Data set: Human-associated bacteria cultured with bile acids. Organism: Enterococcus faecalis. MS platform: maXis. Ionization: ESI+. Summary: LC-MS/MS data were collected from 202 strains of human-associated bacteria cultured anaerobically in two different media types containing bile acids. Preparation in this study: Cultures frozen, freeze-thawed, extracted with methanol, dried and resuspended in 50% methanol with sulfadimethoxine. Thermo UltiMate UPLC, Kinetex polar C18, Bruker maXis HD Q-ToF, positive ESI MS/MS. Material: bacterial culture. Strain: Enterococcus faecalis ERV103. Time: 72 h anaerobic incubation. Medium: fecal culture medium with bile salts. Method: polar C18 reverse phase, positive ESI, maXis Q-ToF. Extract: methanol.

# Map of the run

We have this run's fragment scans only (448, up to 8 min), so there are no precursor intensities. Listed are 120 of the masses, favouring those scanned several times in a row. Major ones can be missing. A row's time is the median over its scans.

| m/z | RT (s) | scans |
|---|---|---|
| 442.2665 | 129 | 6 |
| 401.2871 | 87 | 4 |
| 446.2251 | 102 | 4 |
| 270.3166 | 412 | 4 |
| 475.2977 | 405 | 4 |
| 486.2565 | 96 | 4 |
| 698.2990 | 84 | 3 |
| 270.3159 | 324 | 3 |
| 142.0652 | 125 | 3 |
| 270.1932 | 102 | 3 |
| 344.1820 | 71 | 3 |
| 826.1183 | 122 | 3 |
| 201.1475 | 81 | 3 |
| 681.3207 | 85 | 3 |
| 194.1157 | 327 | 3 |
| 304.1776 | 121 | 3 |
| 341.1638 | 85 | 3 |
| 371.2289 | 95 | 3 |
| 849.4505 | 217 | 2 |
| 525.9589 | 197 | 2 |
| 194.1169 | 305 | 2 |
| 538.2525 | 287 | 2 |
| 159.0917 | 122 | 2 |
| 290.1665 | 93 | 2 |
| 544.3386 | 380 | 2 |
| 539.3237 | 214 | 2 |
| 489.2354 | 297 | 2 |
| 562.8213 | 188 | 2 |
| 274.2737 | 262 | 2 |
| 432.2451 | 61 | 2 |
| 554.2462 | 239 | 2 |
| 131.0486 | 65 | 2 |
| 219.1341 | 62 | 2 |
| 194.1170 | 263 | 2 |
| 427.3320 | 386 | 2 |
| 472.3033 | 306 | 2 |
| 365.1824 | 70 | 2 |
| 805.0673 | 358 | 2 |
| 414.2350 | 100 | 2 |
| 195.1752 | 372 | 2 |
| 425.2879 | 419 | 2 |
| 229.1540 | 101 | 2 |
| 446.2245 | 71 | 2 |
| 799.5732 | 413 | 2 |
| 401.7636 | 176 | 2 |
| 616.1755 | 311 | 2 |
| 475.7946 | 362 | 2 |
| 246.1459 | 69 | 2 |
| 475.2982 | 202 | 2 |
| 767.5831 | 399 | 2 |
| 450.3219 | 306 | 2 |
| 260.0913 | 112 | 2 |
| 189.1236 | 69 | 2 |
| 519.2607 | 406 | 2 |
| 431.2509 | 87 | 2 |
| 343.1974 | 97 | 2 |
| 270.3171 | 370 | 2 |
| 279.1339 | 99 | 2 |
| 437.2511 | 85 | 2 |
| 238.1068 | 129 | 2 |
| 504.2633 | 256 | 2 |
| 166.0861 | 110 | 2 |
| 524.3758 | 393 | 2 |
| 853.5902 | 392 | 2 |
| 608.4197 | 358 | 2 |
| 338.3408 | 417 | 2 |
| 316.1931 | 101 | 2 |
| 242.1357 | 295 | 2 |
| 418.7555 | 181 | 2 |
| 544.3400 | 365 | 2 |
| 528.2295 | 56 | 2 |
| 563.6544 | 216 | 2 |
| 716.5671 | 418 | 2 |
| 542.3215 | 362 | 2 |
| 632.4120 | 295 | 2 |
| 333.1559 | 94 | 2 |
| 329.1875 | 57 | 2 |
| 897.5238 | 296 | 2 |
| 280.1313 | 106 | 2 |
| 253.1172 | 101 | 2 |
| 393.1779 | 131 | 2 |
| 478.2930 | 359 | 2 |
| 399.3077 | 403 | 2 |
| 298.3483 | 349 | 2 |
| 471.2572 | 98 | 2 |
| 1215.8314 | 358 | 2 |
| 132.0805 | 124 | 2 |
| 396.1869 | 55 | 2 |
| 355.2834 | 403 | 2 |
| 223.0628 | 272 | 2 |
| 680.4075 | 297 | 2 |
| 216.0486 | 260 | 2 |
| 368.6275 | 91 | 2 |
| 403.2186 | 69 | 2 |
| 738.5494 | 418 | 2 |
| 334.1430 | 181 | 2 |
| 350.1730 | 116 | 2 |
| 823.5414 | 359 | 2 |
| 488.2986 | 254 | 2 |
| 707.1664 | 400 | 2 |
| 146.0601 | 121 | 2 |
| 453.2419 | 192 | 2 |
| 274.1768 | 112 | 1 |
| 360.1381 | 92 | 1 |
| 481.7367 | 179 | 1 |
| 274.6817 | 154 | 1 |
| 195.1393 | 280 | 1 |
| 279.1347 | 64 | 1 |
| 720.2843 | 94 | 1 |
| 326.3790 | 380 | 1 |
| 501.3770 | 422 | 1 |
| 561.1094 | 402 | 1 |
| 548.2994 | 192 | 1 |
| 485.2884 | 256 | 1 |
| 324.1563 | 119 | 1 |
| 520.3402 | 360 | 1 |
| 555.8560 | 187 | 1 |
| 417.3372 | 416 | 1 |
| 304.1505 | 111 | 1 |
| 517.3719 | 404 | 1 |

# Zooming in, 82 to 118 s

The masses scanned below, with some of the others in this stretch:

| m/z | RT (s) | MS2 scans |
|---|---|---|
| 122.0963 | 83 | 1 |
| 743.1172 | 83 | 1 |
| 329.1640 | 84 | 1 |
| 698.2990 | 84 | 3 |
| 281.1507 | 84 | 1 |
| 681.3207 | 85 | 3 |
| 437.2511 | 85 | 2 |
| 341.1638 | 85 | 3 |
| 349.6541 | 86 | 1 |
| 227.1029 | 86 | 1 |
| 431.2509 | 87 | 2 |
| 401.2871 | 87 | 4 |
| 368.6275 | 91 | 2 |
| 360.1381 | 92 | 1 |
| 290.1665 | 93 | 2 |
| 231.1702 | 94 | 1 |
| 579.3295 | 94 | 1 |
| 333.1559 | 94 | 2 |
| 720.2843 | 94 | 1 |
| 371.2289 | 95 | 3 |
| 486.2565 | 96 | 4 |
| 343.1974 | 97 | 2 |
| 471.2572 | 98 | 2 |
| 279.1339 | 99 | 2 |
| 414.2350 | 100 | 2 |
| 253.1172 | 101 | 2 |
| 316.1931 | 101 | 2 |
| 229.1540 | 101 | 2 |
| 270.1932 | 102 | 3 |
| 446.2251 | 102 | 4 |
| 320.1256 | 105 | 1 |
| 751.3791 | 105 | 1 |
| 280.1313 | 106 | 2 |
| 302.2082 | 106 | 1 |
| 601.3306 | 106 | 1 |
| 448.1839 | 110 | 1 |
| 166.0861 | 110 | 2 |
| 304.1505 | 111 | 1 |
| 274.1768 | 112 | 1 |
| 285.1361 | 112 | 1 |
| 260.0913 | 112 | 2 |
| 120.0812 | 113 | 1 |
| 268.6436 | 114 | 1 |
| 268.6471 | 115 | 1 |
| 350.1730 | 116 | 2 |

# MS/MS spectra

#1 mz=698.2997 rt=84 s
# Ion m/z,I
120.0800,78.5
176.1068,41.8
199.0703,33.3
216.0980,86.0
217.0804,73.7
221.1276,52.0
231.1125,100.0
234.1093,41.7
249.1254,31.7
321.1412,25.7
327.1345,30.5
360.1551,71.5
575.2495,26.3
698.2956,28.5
C29H44N7O13+; most likely C29H43N7O13 as [M+H]+. No structure assigned. Class: Carboxylic acids and derivatives.
Ranked candidates for C29H43N7O13 [M+H]+: CC(O)C(NC(=O)C(N)Cc1ccccc1)C(=O)NC(CCC(=O)O)C(=O)NC(CO)C(=O)NC(CCC(N)=O)C(=O)NC(CO)C(=O)O (in silico): 0.17 | not listed: 0.83
Annotated peaks: 120.0800 C8H10N+ | 176.1068 C11H14NO+ | 217.0804 C6H11N5O4+• | 221.1276 C12H17N2O2+ | 231.1125 C13H15N2O2+ | 249.1254 C16H15N3+• | 321.1412 C11H21N4O7+ | 698.2956 C29H44N7O13+ precursor

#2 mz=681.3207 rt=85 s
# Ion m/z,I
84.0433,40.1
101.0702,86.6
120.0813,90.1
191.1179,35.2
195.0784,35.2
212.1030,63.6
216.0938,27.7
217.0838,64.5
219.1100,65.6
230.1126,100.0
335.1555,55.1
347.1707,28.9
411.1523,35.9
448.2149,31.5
C29H45N8O11+; most likely C29H44N8O11 as [M+H]+. No structure assigned. Class: Polypeptides.
Ranked candidates for C29H44N8O11 [M+H]+: CC(NC(=O)C(N)Cc1ccccc1)C(=O)NC(CCC(N)=O)C(=O)NC(C(=O)NC(CCC(N)=O)C(=O)NC(CO)C(=O)O)C(C)O (in silico): 0.19 | not listed: 0.81
Annotated peaks: 101.0702 C4H9N2O+ | 120.0813 C8H10N+ | 191.1179 C11H15N2O+ | 195.0784 C12H9N3+• | 212.1030 C9H14N3O3+ | 217.0838 C9H9N6O+ | 230.1126 C9H16N3O4+ | 448.2149 C16H30N7O8+

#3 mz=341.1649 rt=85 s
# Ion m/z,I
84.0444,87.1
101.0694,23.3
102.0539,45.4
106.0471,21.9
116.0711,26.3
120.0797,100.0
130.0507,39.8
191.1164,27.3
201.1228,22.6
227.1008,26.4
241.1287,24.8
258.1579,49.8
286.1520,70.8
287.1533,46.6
By mass alone: 130.0507 C5H8NO3+, 116.0711 C5H10NO2+, 84.0444 C4H6NO+. Often a marker: 84.0444 (glutamate or glutamine fragment); isomers are possible.

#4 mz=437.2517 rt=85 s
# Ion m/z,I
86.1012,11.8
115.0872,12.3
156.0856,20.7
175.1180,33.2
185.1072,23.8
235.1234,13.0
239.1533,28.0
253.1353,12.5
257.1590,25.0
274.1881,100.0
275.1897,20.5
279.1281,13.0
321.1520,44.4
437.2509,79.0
By mass alone: 115.0872 C5H11N2O+.

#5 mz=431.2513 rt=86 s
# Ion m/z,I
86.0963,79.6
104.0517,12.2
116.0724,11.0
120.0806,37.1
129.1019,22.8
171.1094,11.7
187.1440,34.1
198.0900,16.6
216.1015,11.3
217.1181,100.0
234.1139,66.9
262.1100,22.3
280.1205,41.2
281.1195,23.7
C19H35N4O7+; most likely C19H34N4O7 as [M+H]+. No structure assigned. Class: Polypeptides. This scan alone may not settle the call.
Ranked candidates for C19H34N4O7 [M+H]+: CC(C)CC(N)C(=O)NC(C(=O)N1CCCC1C(=O)NC(C(=O)O)C(C)O)C(C)O (in silico): 0.06 | CCC(C)C(N)C(=O)NC(C(=O)N1CCCC1C(=O)NC(C(=O)O)C(C)O)C(C)O (in silico): 0.05 | not listed: 0.89
Annotated peaks: 86.0963 C5H12N+ | 120.0806 C8H10N+ | 129.1019 C6H13N2O+ | 187.1440 C9H19N2O2+ | 198.0900 C11H10N4+• | 216.1015 C13H14NO2+ | 217.1181 C9H17N2O4+ | 234.1139 C16H14N2+•

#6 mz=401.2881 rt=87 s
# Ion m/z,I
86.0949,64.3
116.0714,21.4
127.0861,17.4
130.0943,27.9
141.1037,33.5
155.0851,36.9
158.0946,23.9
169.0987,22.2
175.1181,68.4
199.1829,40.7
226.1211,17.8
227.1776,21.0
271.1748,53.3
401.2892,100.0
Tentatively isoleucylleucylarginine, CCC(C)C(N)C(=O)NC(CC(C)C)C(=O)NC(CCCN=C(N)N)C(=O)O or a related isomer (C18H36N6O4, [M+H]+).

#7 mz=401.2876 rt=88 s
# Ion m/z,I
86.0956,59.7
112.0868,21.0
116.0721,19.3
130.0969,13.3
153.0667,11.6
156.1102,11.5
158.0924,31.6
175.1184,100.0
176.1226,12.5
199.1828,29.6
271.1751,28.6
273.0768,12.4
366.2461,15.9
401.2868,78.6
Likely IIR, CCC(C)C(N)C(=O)NC(C(=O)NC(CCCN=C(N)N)C(=O)O)C(C)CC or a close isomer (C18H36N6O4, [M+H]+). Class: Polypeptides.
Ranked candidates for C18H36N6O4 [M+H]+: IIR, CCC(C)C(N)C(=O)NC(C(=O)NC(CCCN=C(N)N)C(=O)O)C(C)CC: 0.21 | leucylisoleucylarginine, CCC(C)C(NC(=O)C(N)CC(C)C)C(=O)NC(CCCN=C(N)N)C(=O)O: 0.15 | leucylleucylarginine, CC(C)CC(N)C(=O)NC(CC(C)C)C(=O)NC(CCCN=C(N)N)C(=O)O: 0.09 | isoleucylleucylarginine, CCC(C)C(N)C(=O)NC(CC(C)C)C(=O)NC(CCCN=C(N)N)C(=O)O: 0.05 | not listed: 0.50
Annotated peaks: 86.0956 C5H12N+ | 112.0868 C5H10N3+ | 130.0969 C5H12N3O+ | 153.0667 C7H9N2O2+ | 158.0924 C6H12N3O2+ | 175.1184 C6H15N4O2+ | 271.1751 C12H23N4O3+ loss of C6H14N2O | 401.2868 C18H37N6O4+ precursor

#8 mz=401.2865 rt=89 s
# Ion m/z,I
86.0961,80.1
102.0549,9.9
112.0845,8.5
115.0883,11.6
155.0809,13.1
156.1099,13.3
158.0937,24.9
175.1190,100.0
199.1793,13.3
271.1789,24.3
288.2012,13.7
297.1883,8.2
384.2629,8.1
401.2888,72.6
Level 3: C18H36N6O4 | [M+H]+ | IIR or isomer | CCC(C)C(N)C(=O)NC(C(=O)NC(CCCN=C(N)N)C(=O)O)C(C)CC. Belongs to Organic Polymers > Polypeptides.
Annotated peaks: 86.0961 C5H12N+ | 102.0549 C4H8NO2+ | 175.1190 C6H15N4O2+ | 288.2012 C12H26N5O3+ loss of C6H11NO | 401.2888 C18H37N6O4+ precursor

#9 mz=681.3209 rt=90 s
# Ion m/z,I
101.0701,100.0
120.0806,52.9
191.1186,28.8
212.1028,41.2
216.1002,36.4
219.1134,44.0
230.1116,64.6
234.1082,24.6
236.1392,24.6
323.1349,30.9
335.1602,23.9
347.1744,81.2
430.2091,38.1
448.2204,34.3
C29H45N8O11+; most likely C29H44N8O11 as [M+H]+. No structure assigned. Class: Polypeptides.
Ranked candidates for C29H44N8O11 [M+H]+: CC(NC(=O)C(N)Cc1ccccc1)C(=O)NC(CCC(N)=O)C(=O)NC(C(=O)NC(CCC(N)=O)C(=O)NC(CO)C(=O)O)C(C)O (in silico): 0.19 | not listed: 0.81
Annotated peaks: 101.0701 C4H9N2O+ | 120.0806 C8H10N+ | 191.1186 C11H15N2O+ | 212.1028 C9H14N3O3+ | 219.1134 C12H15N2O2+ | 230.1116 C7H14N6O3+• | 234.1082 C8H16N3O5+ | 236.1392 C12H18N3O2+

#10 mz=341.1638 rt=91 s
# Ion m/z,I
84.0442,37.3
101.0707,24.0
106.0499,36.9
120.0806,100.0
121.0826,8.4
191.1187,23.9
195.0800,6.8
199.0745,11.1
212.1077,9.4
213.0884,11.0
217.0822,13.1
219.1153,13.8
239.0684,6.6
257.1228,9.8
Formula candidates: C15H25N4O3S+ 0.16. By mass alone: 120.0806 C8H10N+, 106.0499 C3H8NO3+, 101.0707 C4H9N2O+, 84.0442 C4H6NO+. Often a marker: 120.0806 (phenylalanine immonium), 84.0442 (glutamate or glutamine fragment); isomers are possible.

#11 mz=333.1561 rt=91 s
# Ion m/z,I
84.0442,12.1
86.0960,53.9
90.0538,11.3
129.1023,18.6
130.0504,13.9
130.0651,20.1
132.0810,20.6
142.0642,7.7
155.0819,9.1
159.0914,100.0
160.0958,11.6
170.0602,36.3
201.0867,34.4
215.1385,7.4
C16H21N4O4+; most likely C16H20N4O4 as [M+H]+. No structure assigned. Class: Carboxylic acids and derivatives.
Ranked candidates for C16H20N4O4 [M+H]+: tryptophylglutamine, NC(=O)CCC(NC(=O)C(N)Cc1c[nH]c2ccccc12)C(=O)O: 0.54 | Tryptophyl-Gamma-glutamate, NC(CCC(=O)NC(=O)C(N)Cc1c[nH]c2ccccc12)C(=O)O: 0.03 | not listed: 0.43
Annotated peaks: 84.0442 C4H6NO+ | 86.0960 C5H12N+ | 129.1023 C6H13N2O+ | 130.0504 C5H8NO3+ | 130.0651 C9H8N+ | 132.0810 C9H10N+ | 142.0642 C10H8N+ loss of C6H13N3O4 | 155.0819 C7H11N2O2+ loss of C9H10N2O2 | 159.0914 C10H11N2+ loss of C6H10N2O4 | 170.0602 C11H8NO+ loss of C5H13N3O3 | 201.0867 C8H13N2O4+ loss of C8H8N2

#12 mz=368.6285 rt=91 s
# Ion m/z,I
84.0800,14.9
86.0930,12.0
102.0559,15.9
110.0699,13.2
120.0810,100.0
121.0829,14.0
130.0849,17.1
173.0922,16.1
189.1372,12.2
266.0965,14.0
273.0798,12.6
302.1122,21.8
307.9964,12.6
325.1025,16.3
By mass alone: 120.0810 C8H10N+, 84.0800 C5H10N+. Often a marker: 120.0810 (phenylalanine immonium); isomers are possible.

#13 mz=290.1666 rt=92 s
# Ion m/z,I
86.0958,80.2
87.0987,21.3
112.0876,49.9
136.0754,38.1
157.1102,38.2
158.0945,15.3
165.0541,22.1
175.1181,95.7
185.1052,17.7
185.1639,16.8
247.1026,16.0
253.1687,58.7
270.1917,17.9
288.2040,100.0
By mass alone: 86.0958 C5H12N+. Often a marker: 86.0958 (leucine or isoleucine immonium); isomers are possible.

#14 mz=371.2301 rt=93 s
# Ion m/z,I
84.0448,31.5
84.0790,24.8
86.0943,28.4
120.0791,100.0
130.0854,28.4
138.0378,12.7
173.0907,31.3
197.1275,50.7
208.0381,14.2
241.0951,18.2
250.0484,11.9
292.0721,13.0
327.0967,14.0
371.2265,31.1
Ion formula C17H31N4O5+; adduct and structure open. This scan alone may not settle the call.

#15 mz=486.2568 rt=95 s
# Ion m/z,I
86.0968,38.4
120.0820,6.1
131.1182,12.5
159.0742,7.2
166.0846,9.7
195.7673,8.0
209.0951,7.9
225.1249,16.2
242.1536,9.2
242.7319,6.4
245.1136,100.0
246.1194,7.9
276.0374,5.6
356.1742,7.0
Tentative composition C21H36N5O8+. This scan alone may not settle the call.
Annotated peaks: 86.0968 C5H12N+ | 131.1182 C6H15N2O+ | 209.0951 C15H13O+ | 225.1249 C14H15N3+• | 242.1536 C16H20NO+ | 245.1136 C10H17N2O5+

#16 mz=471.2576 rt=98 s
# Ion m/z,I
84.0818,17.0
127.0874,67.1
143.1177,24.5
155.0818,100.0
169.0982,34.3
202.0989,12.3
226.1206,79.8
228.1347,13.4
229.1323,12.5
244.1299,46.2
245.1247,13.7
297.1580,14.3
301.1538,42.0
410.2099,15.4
Tentative composition C20H35N6O7+. This scan alone may not settle the call.
Annotated peaks: 127.0874 C6H11N2O+ | 143.1177 C7H15N2O+ | 155.0818 C7H11N2O2+ | 202.0989 C13H14O2+• | 228.1347 C10H18N3O3+ | 244.1299 C10H18N3O4+ | 245.1247 C9H17N4O4+ | 297.1580 C18H21N2O2+ | 301.1538 C17H21N2O3+

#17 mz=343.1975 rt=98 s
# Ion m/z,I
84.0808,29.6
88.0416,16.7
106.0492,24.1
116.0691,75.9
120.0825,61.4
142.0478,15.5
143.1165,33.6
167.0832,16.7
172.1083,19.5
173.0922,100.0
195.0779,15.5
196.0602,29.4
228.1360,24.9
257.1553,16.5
Tentative composition C15H27N4O5+.
Ranked candidates for C15H26N4O5 [M+H]+: CC(N)C(=O)NC(C(=O)NCC(=O)N1CCCC1C(=O)O)C(C)C: 0.07 | CC(=O)NCCCCC(N)C(=O)NCC(=O)N1CCCC1C(=O)O (in silico): 0.04 | not listed: 0.89
Annotated peaks: 84.0808 C5H10N+ | 106.0492 C3H8NO3+ | 142.0478 C4H6N4O2+• | 172.1083 C7H14N3O2+ loss of C8H13NO3 | 173.0922 C7H13N2O3+ loss of C8H14N2O2 | 195.0779 C12H9N3+• | 196.0602 C9H10NO4+ loss of C6H17N3O

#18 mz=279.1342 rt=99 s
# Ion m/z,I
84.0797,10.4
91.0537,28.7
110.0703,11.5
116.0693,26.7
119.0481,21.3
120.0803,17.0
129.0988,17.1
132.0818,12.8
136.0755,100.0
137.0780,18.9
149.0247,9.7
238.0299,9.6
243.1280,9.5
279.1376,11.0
C14H19N2O4+; most likely C14H18N2O4 as [M+H]+. No structure assigned. Class: Carboxylic acids and derivatives.
Annotated peaks: 91.0537 C7H7+ loss of C7H12N2O4 | 119.0481 C8H7O+ loss of C6H12N2O3 | 120.0803 C8H10N+ loss of C6H9NO4 | 136.0755 C8H10NO+ loss of C6H9NO3

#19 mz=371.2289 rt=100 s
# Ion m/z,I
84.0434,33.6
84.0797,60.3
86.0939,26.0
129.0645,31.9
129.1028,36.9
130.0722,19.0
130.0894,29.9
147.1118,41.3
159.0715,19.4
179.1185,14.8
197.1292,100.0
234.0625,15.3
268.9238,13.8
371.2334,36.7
Ion formula C17H31N4O5+; adduct and structure open.

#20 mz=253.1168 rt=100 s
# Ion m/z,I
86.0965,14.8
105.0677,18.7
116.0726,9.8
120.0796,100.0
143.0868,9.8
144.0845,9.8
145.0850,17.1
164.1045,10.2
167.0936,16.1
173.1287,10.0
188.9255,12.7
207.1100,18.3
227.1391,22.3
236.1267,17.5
Ion formula C12H17N2O4+; adduct and structure open. This scan alone may not settle the call.

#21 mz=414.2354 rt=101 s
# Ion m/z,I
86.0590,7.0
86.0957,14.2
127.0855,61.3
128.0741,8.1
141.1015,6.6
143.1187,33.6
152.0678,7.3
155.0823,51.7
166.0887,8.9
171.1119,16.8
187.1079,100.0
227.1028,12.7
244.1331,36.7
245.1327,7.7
Tentatively CC(N)C(=O)NC(C(=O)NCC(=O)N1CCCC1C(=O)NC(C)C(=O)O)C(C)C or a related isomer (C18H31N5O6, [M+H]+). Class: Polypeptides.
Annotated peaks: 86.0957 C5H12N+ | 141.1015 C7H13N2O+ | 143.1187 C7H15N2O+ | 155.0823 C7H11N2O2+ | 171.1119 C8H15N2O2+ | 187.1079 C8H15N2O3+ | 227.1028 C10H15N2O4+ loss of C8H17N3O2 | 244.1331 C15H18NO2+

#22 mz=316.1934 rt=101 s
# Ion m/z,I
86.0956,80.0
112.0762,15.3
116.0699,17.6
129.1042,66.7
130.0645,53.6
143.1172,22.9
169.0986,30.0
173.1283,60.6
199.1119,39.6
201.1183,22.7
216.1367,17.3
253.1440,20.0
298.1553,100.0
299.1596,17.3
By mass alone: 116.0699 C5H10NO2+, 112.0762 C6H10NO+, 86.0956 C5H12N+. Often a marker: 86.0956 (leucine or isoleucine immonium); isomers are possible.

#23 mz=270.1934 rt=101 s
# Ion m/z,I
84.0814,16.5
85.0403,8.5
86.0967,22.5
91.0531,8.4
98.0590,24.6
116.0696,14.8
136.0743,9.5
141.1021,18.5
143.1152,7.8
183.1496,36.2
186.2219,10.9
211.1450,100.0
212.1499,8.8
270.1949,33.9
Tentative composition C12H24N5O2+. This scan alone may not settle the call.
Ranked candidates for C12H23N5O2 [M+H]+: cyclo(L-Leu-Arg), CC(C)CC1NC(=O)C(CCCNC(=N)N)NC1=O: 0.25 | CCC(C)C1NC(=O)C(CCCNC(=N)N)NC1=O (in silico): 0.04 | not listed: 0.71
Annotated peaks: 84.0814 C5H10N+ loss of C7H14N4O2 | 85.0403 C3H5N2O+ loss of C9H19N3O | 86.0967 C5H12N+ loss of C7H12N4O2 | 141.1021 C7H13N2O+ loss of C5H11N3O | 183.1496 C10H19N2O+ loss of C2H5N3O | 211.1450 C11H19N2O2+ loss of CH5N3 | 270.1949 C12H24N5O2+ precursor

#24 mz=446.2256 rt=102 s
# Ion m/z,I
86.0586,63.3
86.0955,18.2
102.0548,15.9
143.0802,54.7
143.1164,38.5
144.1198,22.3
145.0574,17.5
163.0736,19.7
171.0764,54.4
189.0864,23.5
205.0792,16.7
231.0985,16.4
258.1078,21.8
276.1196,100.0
C18H32N5O8+; most likely C18H31N5O8 as [M+H]+. No structure assigned. This scan alone may not settle the call.
Ranked candidates for C18H31N5O8 [M+H]+: CC(C)CC(NC(=O)CN)C(=O)N1CC(O)CC1C(=O)NCC(=O)NC(CO)C(=O)O (in silico): 0.07 | CCC(C)C(NC(=O)CN)C(=O)N1CC(O)CC1C(=O)NCC(=O)NC(CO)C(=O)O (in silico): 0.03 | not listed: 0.90
Annotated peaks: 86.0955 C5H12N+ | 102.0548 C4H8NO2+ | 163.0736 C8H9N3O+• | 171.0764 C7H11N2O3+ | 189.0864 C7H13N2O4+ | 231.0985 C9H15N2O5+ | 258.1078 C10H16N3O5+ loss of C8H16N2O3 | 276.1196 C10H18N3O6+ loss of C8H14N2O2

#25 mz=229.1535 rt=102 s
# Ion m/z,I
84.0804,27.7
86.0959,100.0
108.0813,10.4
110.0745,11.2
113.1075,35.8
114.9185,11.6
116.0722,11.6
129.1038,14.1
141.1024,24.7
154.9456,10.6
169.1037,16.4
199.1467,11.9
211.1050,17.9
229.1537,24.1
C11H21N2O3+; most likely C11H20N2O3 as [M+H]+. No structure assigned. This scan alone may not settle the call.
Annotated peaks: 84.0804 C5H10N+ loss of C6H11NO3 | 86.0959 C5H12N+ loss of C6H9NO3 | 108.0813 C7H10N+ loss of C4H11NO3 | 113.1075 C6H13N2+ loss of C5H8O3 | 141.1024 C7H13N2O+ loss of C4H8O2 | 229.1537 C11H21N2O3+ precursor

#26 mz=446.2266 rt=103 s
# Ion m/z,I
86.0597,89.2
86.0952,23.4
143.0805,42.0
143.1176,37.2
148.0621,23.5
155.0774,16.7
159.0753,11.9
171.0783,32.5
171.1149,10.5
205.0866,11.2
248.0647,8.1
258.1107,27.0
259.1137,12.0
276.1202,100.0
C18H32N5O8+; most likely C18H31N5O8 as [M+H]+. No structure assigned.
Ranked candidates for C18H31N5O8 [M+H]+: CC(C)CC(NC(=O)CN)C(=O)N1CC(O)CC1C(=O)NCC(=O)NC(CO)C(=O)O (in silico): 0.07 | CCC(C)C(NC(=O)CN)C(=O)N1CC(O)CC1C(=O)NCC(=O)NC(CO)C(=O)O (in silico): 0.04 | not listed: 0.89
Annotated peaks: 86.0597 C4H8NO+ | 143.1176 C7H15N2O+ | 148.0621 C6H6N5+ | 171.0783 C10H9N3+• | 205.0866 C12H13O3+ | 258.1107 C12H18O6+•

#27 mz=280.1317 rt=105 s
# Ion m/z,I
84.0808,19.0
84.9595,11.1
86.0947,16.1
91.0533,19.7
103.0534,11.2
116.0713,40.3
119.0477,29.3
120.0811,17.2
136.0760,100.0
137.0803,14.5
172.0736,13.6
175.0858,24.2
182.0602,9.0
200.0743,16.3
C18H18NO2+; most likely C18H17NO2 as [M+H]+. No structure assigned. This scan alone may not settle the call.
Annotated peaks: 84.0808 C5H10N+ loss of C13H8O2 | 91.0533 C7H7+ loss of C11H11NO2 | 103.0534 C8H7+ loss of C10H11NO2 | 116.0713 C5H10NO2+ loss of C13H8 | 120.0811 C8H10N+ loss of C10H8O2 | 136.0760 C8H10NO+ loss of C10H8O | 182.0602 C12H8NO+ loss of C6H10O

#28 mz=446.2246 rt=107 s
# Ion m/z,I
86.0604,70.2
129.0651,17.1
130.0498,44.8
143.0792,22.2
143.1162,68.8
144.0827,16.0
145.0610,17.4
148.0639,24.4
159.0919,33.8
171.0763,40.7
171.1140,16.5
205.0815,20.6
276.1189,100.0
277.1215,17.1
Tentative composition C18H32N5O8+.
Annotated peaks: 86.0604 C4H8NO+ | 129.0651 C5H9N2O2+ | 130.0498 C5H8NO3+ | 145.0610 C5H9N2O3+ | 148.0639 C8H8N2O+• | 159.0919 C10H11N2+ | 171.0763 C7H11N2O3+ | 205.0815 C7H13N2O5+ | 276.1189 C10H18N3O6+ loss of C8H14N2O2

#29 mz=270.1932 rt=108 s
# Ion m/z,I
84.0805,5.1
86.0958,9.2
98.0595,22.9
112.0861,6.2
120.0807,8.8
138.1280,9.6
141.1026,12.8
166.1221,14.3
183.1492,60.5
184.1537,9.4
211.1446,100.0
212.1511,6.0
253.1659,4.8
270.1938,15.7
C12H24N5O2+; most likely C12H23N5O2 as [M+H]+. No structure assigned. Class: Carboxylic acids and derivatives.
Ranked candidates for C12H23N5O2 [M+H]+: cyclo(L-Leu-Arg), CC(C)CC1NC(=O)C(CCCNC(=N)N)NC1=O: 0.44 | CCC(C)C1NC(=O)C(CCCNC(=N)N)NC1=O (in silico): 0.07 | not listed: 0.49
Annotated peaks: 84.0805 C5H10N+ loss of C7H14N4O2 | 86.0958 C5H12N+ loss of C7H12N4O2 | 98.0595 C5H8NO+ loss of C7H16N4O | 112.0861 C5H10N3+ loss of C7H14N2O2 | 120.0807 C8H10N+ loss of C4H14N4O2 | 138.1280 C9H16N+ loss of C3H8N4O2 | 141.1026 C7H13N2O+ loss of C5H11N3O | 166.1221 C10H16NO+ loss of C2H8N4O | 183.1492 C10H19N2O+ loss of C2H5N3O | 211.1446 C11H19N2O2+ loss of CH5N3 | 212.1511 C9H18N5O+ loss of C3H6O | 253.1659 C12H21N4O2+ loss of NH3 | 270.1938 C12H24N5O2+ precursor

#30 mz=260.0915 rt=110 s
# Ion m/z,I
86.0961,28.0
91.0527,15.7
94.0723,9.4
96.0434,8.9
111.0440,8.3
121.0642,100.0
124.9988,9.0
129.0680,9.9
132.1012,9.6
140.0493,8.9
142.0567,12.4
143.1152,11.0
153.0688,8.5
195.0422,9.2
Tentative composition C14H14NO4+.
Annotated peaks: 96.0434 C5H6NO+ loss of C9H8O3 | 111.0440 C6H7O2+ loss of C8H7NO2 | 121.0642 C8H9O+ loss of C6H5NO3 | 140.0493 C10H6N+ loss of C4H8O4

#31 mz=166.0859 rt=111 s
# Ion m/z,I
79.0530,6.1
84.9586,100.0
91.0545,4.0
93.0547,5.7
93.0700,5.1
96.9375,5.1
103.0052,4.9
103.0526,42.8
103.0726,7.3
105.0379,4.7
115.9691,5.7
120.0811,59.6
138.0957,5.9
Ion formula C9H12NO2+; adduct and structure open. This scan alone may not settle the call. Much of the strong signal is not assigned to this ion.

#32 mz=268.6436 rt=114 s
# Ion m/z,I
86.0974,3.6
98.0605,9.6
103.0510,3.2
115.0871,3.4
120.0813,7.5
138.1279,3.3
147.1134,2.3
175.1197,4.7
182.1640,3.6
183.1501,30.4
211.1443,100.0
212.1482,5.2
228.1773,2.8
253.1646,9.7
No annotation.

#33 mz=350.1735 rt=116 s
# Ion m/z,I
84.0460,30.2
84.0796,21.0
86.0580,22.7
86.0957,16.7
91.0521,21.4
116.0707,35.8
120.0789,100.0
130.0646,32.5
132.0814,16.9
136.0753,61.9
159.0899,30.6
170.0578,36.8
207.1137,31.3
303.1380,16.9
C17H24N3O5+; most likely C17H23N3O5 as [M+H]+. No structure assigned. This scan alone may not settle the call.
Ranked candidates for C17H23N3O5 [M+H]+: Tyr-Ala-Pro, CC(NC(=O)C(N)Cc1ccc(O)cc1)C(=O)N1CCCC1C(=O)O: 0.33 | Ala-Tyr-Pro, CC(N)C(=O)NC(Cc1ccc(O)cc1)C(=O)N1CCCC1C(=O)O: 0.08 | not listed: 0.59
Annotated peaks: 86.0957 C5H12N+ | 116.0707 C5H10NO2+ | 130.0646 C9H8N+ | 132.0814 C9H10N+ | 136.0753 C8H10NO+ | 170.0578 C8H10O4+• | 207.1137 C11H15N2O2+ loss of C6H9NO3

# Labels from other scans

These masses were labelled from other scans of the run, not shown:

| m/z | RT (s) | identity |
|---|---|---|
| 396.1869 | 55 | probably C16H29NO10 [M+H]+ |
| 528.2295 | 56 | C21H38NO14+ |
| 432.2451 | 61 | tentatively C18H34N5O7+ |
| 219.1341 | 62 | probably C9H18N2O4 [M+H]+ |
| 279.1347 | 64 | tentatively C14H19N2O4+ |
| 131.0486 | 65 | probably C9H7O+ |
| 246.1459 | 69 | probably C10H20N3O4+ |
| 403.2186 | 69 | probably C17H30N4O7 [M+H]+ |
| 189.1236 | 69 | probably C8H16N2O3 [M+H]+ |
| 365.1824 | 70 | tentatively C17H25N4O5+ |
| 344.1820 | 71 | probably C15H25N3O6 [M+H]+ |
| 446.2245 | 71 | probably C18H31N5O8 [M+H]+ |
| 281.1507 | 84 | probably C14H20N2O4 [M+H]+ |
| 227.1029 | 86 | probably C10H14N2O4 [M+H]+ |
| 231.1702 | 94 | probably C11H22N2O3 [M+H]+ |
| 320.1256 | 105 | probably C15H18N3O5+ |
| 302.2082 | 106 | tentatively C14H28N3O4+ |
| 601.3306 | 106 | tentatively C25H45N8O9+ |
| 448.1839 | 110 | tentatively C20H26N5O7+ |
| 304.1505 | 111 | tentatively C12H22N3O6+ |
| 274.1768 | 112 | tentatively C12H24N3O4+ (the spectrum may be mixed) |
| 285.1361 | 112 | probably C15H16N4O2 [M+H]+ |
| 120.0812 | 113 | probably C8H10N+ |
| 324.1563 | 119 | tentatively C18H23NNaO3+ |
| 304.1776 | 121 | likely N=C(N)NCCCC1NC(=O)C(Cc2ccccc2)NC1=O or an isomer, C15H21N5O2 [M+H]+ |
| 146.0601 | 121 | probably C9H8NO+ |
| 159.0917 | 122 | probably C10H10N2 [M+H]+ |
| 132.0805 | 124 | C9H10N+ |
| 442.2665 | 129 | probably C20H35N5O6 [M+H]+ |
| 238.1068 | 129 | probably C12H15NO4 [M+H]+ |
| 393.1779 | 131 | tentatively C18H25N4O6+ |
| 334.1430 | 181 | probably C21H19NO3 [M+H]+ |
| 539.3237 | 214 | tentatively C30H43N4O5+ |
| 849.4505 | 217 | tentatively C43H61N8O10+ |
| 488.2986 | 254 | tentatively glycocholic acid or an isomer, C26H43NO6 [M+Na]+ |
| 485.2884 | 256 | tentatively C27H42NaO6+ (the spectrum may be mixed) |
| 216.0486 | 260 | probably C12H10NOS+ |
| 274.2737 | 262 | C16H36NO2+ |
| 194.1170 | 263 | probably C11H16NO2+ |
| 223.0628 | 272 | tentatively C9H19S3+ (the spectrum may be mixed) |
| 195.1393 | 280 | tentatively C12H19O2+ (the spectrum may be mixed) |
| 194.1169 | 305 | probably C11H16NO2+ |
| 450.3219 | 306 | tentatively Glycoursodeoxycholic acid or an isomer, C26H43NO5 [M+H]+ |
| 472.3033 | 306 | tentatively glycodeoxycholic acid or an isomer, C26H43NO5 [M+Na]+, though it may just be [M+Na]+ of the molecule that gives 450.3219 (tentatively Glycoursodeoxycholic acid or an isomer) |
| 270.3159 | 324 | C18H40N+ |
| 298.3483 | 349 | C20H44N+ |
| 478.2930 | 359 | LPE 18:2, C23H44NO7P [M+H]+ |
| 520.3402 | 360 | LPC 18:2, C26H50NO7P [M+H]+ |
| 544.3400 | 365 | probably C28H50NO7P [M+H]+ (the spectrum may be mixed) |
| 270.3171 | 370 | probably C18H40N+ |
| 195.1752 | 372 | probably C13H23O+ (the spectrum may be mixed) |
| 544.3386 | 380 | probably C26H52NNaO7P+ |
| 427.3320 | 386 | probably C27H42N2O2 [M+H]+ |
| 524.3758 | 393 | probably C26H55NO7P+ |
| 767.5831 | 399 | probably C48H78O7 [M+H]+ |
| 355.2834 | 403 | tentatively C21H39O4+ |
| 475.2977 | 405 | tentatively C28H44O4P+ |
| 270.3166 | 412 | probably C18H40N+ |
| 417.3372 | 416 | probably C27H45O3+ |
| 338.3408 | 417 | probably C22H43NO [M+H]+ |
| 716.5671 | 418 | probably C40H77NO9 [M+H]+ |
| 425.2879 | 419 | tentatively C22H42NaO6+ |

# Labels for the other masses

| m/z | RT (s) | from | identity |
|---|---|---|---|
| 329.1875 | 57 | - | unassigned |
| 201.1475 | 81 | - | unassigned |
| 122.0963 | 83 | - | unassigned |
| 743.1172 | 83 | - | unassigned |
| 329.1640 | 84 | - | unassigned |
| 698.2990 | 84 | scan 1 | probably C29H43N7O13 [M+H]+ |
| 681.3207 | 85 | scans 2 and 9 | probably C29H44N8O11 [M+H]+ |
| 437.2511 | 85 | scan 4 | unassigned |
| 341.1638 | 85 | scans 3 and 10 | unassigned |
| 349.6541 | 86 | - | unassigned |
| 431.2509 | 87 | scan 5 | probably C19H34N4O7 [M+H]+ |
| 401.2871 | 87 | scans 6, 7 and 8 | likely IIR or an isomer, C18H36N6O4 [M+H]+ |
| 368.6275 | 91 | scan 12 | unassigned |
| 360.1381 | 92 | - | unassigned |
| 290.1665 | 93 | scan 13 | unassigned |
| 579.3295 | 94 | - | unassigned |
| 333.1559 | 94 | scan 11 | probably C16H20N4O4 [M+H]+ |
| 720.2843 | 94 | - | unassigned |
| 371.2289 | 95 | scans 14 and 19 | probably C17H31N4O5+ |
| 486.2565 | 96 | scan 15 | tentatively C21H36N5O8+ |
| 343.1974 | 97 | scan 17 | tentatively C15H27N4O5+ |
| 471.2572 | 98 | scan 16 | tentatively C20H35N6O7+ |
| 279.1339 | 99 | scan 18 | probably C14H18N2O4 [M+H]+ |
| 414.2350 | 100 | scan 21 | tentatively CC(N)C(=O)NC(C(=O)NCC(=O)N1CCCC1C(=O)NC(C)C(=O)O)C(C)C or an isomer, C18H31N5O6 [M+H]+ |
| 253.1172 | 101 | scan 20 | probably C12H17N2O4+ |
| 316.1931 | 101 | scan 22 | unassigned |
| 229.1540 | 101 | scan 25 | probably C11H20N2O3 [M+H]+ |
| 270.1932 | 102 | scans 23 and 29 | probably C12H23N5O2 [M+H]+ |
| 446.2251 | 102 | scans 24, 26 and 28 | probably C18H31N5O8 [M+H]+ |
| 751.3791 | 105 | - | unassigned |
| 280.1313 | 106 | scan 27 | probably C18H17NO2 [M+H]+ |
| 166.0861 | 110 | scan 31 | probably C9H12NO2+ (the spectrum may be mixed) |
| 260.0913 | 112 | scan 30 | tentatively C14H14NO4+ |
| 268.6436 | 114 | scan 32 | unassigned |
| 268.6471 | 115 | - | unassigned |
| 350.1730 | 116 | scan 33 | probably C17H23N3O5 [M+H]+ |
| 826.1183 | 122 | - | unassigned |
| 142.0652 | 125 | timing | probably [M+H-NH3]+ of the molecule that gives 159.0917 (C10H10N2) |
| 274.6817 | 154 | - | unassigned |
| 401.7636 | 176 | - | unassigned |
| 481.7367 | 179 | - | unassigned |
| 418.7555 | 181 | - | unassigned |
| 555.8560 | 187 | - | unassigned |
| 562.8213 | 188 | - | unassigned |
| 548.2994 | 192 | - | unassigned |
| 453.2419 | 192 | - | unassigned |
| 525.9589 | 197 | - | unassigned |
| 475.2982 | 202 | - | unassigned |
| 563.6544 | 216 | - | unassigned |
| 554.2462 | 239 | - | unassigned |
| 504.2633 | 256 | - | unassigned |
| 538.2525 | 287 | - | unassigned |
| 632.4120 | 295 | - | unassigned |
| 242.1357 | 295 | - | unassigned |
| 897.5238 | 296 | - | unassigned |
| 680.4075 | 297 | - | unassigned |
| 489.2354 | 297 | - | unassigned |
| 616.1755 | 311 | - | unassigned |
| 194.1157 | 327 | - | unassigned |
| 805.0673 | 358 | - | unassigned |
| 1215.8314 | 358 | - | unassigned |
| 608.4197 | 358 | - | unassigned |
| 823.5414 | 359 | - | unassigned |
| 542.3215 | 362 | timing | probably [M+Na]+ of the molecule that gives 520.3402 (LPC 18:2) |
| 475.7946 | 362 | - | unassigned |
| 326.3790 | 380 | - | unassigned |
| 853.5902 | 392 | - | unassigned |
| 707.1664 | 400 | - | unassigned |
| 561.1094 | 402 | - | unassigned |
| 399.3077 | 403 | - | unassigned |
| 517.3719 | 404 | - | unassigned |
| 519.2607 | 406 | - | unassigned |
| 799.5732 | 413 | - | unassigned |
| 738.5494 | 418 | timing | probably [M+Na]+ of the molecule that gives 716.5671 (C40H77NO9) |
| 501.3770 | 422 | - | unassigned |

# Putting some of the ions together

- At 122 s, 2 masses probably come from one molecule, C10H10N2: 159.0917 [M+H]+ and 142.0652 [M+H-NH3]+.
- At 360 s, 2 masses probably come from one molecule, LPC 18:2 (C26H50NO7P): 520.3402 [M+H]+ and 542.3215 [M+Na]+.
- At 418 s, 2 masses probably come from one molecule, C40H77NO9: 716.5671 [M+H]+ and 738.5494 [M+Na]+.